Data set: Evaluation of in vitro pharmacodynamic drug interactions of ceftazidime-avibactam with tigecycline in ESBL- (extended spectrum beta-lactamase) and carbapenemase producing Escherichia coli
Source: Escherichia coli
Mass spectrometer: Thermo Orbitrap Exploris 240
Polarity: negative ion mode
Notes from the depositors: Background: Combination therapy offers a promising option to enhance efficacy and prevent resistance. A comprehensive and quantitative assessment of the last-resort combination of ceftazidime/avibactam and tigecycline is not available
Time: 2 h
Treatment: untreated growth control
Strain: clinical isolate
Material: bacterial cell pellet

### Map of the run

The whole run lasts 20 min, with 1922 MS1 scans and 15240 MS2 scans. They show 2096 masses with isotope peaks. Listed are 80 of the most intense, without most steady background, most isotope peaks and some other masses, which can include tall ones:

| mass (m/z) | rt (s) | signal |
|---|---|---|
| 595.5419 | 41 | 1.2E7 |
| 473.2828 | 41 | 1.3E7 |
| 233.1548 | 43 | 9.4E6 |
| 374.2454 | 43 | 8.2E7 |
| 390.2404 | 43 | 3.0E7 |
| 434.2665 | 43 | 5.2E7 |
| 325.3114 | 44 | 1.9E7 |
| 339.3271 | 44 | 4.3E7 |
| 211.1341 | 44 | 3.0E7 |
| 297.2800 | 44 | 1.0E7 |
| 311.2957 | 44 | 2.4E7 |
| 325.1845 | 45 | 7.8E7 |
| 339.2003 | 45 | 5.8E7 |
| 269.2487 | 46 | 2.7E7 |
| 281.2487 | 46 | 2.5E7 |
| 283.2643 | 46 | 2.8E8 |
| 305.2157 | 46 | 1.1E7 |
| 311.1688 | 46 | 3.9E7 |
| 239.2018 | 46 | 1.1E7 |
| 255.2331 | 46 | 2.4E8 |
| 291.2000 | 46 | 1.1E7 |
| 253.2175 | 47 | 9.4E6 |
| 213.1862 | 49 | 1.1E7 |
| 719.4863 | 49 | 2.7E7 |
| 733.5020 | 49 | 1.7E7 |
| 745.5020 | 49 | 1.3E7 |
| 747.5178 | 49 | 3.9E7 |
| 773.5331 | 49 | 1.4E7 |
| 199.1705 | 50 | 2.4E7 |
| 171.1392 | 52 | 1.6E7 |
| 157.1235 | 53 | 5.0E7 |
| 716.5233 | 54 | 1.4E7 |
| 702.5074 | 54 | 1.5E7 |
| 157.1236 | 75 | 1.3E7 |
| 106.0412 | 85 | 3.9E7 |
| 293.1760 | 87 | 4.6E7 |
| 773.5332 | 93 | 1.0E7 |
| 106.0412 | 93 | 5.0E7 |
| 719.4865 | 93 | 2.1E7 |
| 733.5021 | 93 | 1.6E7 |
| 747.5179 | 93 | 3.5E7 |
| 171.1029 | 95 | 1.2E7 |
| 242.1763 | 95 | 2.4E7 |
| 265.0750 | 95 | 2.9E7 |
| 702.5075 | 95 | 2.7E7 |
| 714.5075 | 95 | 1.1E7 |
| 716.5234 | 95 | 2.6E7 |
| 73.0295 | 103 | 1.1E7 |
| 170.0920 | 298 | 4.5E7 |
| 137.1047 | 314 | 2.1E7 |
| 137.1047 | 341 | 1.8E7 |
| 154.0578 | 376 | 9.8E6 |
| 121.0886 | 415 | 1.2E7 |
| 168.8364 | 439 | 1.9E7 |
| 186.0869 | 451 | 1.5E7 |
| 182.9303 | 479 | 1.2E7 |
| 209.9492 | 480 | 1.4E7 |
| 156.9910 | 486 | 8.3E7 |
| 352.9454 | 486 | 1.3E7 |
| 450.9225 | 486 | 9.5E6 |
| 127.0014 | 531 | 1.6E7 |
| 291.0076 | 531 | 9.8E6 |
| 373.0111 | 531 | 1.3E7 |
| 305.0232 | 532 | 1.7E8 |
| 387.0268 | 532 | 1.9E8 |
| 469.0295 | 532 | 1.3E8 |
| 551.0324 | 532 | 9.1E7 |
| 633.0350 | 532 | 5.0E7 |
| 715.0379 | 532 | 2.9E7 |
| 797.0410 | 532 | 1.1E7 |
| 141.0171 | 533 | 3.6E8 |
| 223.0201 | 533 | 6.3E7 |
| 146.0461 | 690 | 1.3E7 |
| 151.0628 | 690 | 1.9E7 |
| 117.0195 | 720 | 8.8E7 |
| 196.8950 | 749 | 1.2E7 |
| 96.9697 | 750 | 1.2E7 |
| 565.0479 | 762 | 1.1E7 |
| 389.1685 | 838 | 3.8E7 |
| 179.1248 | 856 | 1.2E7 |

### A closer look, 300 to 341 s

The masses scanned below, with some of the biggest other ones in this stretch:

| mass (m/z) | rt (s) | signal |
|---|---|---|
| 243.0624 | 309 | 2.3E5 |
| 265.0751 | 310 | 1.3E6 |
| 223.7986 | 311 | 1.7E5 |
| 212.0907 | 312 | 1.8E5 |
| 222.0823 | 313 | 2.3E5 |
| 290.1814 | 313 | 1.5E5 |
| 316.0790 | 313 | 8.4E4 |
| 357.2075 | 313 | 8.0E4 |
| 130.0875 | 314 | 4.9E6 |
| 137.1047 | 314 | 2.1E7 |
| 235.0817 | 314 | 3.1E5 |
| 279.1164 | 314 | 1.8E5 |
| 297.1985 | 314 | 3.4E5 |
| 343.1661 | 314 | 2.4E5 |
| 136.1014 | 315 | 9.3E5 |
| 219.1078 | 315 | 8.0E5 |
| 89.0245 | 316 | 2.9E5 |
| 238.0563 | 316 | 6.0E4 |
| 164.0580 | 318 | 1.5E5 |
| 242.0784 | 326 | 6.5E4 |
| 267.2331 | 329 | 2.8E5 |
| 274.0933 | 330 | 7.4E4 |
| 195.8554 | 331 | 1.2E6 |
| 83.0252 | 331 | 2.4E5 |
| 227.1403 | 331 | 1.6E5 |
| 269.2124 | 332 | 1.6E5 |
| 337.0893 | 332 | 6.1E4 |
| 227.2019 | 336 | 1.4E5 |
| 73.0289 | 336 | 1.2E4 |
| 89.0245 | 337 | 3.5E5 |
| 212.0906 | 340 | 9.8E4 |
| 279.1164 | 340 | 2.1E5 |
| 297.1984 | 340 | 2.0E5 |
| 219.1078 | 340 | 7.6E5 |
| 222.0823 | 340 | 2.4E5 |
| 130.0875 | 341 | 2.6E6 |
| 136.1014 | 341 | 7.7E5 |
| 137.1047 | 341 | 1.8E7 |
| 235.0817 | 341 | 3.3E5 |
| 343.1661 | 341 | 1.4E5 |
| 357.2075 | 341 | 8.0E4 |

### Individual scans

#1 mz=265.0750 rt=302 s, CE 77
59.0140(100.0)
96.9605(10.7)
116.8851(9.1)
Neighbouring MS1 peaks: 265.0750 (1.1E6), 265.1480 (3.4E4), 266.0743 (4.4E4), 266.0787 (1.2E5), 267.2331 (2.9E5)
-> Tentative composition C10H17O6S-. (p = 0.69).
Assigned peaks: 96.9605: HO4S-; 59.0140: C2H3O2-

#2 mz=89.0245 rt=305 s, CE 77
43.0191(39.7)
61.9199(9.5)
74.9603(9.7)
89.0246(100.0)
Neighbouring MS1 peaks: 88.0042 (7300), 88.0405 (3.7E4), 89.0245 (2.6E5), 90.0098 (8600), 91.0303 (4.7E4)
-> Composition C3H5O3-; not identified further. (p = 1.00).
Assigned peaks: 89.0246: C3H5O3- precursor; 43.0191: C2H3O- loss of CH2O2

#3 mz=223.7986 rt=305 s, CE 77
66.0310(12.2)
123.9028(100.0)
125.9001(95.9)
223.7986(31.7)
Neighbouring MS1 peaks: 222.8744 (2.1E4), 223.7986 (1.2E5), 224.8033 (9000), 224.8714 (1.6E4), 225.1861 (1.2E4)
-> Reads as inorganic or metal-containing ion. This scan alone may not settle the call. (p = 0.78)

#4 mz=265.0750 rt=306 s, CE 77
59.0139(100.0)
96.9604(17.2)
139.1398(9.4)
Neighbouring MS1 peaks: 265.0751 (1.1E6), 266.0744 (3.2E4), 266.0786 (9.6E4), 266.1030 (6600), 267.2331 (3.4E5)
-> Tentative composition C10H17O6S-. (p = 0.63).
Assigned peaks: 96.9604: HO4S-; 59.0139: C2H3O2-

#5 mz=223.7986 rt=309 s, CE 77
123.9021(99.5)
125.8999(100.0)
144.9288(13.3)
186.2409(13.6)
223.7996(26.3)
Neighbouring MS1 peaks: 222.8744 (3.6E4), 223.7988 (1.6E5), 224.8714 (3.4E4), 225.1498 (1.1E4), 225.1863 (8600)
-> Reads as inorganic or metal-containing ion. (p = 0.65)

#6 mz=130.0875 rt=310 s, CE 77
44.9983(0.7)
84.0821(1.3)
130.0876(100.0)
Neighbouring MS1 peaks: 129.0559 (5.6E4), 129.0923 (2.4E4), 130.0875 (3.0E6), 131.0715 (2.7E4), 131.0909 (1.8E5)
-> Composition C6H12NO2-; not identified further. (p = 0.98). Class: Carboxylic acids and derivatives. This scan alone may not settle the call.
Assigned peaks: 130.0876: C6H12NO2- precursor; 84.0821: C5H10N- loss of CH2O2; 44.9983: CHO2- loss of C5H11N

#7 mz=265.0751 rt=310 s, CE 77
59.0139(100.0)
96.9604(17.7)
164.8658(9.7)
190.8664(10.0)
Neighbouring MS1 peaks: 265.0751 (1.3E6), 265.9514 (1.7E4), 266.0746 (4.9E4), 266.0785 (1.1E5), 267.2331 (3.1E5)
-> Tentative composition C10H17O6S-. (p = 0.83).
Assigned peaks: 96.9604: HO4S-; 59.0139: C2H3O2-

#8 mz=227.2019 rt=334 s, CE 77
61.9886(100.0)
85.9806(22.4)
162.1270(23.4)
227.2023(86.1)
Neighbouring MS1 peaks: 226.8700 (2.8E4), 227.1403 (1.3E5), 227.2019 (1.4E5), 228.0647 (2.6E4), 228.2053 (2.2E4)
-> Composition C14H27O2-; not identified further. Some main peaks are unassigned, so the spectrum may be mixed. The spectrum may be mixed.

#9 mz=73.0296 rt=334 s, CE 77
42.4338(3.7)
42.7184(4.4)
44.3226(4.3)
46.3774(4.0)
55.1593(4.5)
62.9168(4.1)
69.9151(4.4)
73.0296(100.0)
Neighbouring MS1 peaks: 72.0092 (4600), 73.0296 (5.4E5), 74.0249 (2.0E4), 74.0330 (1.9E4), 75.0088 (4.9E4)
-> Tentative composition C3H5O2-. This scan alone may not settle the call.

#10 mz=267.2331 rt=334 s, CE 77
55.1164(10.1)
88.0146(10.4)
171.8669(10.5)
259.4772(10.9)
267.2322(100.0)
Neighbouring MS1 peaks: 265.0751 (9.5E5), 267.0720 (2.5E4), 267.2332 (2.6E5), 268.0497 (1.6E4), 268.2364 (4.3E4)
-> Composition C17H31O2-; not identified further. This scan alone may not settle the call.

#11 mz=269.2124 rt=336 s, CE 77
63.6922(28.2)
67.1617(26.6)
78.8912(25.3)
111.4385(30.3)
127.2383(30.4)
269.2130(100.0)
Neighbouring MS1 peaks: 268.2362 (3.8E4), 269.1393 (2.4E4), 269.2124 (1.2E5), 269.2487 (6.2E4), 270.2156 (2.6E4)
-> Tentative composition C16H29O3-. This scan alone may not settle the call.

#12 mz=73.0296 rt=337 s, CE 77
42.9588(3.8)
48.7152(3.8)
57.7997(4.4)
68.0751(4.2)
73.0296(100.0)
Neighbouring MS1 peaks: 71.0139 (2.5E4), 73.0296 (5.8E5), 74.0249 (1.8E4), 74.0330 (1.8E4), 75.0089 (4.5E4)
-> Composition C3H5O2-; not identified further. This scan alone may not settle the call.

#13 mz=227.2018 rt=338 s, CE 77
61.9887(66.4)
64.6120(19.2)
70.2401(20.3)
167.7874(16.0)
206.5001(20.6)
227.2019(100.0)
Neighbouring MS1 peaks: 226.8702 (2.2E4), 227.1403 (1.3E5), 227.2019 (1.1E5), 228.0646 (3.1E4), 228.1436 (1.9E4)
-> Composition C14H27O2-; not identified further. This scan alone may not settle the call. The spectrum may be mixed.

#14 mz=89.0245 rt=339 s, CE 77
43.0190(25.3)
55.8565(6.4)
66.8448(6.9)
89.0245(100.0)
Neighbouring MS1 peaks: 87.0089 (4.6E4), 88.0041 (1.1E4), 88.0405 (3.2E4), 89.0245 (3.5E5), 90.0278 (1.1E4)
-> Composition C3H5O3-; not identified further. This scan alone may not settle the call. (p = 0.98).
Assigned peaks: 89.0245: C3H5O3- precursor; 43.0190: C2H3O- loss of CH2O2

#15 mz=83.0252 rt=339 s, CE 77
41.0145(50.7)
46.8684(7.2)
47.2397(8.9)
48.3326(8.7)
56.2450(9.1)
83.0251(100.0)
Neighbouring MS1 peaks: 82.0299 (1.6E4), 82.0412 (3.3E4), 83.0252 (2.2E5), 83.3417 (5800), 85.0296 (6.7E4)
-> Composition C3H3N2O-; not identified further. This scan alone may not settle the call. (p = 0.98)

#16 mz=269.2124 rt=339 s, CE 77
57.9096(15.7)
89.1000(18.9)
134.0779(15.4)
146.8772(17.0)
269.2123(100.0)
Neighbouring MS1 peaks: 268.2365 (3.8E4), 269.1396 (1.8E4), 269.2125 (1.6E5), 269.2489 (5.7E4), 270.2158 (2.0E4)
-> Tentative composition C16H29O3-.

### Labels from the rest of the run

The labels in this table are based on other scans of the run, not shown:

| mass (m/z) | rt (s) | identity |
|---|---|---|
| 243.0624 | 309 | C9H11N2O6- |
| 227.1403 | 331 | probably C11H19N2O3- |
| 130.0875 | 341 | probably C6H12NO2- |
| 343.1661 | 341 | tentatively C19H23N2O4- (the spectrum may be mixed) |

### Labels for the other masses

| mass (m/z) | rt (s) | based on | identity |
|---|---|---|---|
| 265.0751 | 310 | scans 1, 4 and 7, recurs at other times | tentatively C10H17O6S- (perhaps background, or a peak's tail) |
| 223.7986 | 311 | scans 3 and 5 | probably an inorganic or metal-containing ion |
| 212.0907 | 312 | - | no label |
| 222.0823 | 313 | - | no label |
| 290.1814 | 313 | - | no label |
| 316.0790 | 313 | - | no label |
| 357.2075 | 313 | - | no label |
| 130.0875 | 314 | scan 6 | probably C6H12NO2- |
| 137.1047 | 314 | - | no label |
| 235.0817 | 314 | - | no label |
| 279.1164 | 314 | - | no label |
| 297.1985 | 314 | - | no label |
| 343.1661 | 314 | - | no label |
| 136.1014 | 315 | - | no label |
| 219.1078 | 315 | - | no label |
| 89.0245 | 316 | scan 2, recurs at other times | C3H5O3- (perhaps background, or a peak's tail) |
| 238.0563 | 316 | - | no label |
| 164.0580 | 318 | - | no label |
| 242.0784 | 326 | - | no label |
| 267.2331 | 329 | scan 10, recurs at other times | probably C17H31O2- (perhaps background, or a peak's tail) |
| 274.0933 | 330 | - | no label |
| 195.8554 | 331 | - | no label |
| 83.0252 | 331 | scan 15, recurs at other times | probably C3H3N2O- (perhaps background, or a peak's tail) |
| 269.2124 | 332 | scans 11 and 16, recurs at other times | tentatively C16H29O3- (perhaps background, or a peak's tail) |
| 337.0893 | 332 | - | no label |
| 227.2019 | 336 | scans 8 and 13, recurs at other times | probably C14H27O2- (the spectrum may be mixed) (perhaps background, or a peak's tail) |
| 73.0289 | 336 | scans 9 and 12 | tentatively C3H5O2- |
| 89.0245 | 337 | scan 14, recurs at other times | probably C3H5O3- (perhaps background, or a peak's tail) |
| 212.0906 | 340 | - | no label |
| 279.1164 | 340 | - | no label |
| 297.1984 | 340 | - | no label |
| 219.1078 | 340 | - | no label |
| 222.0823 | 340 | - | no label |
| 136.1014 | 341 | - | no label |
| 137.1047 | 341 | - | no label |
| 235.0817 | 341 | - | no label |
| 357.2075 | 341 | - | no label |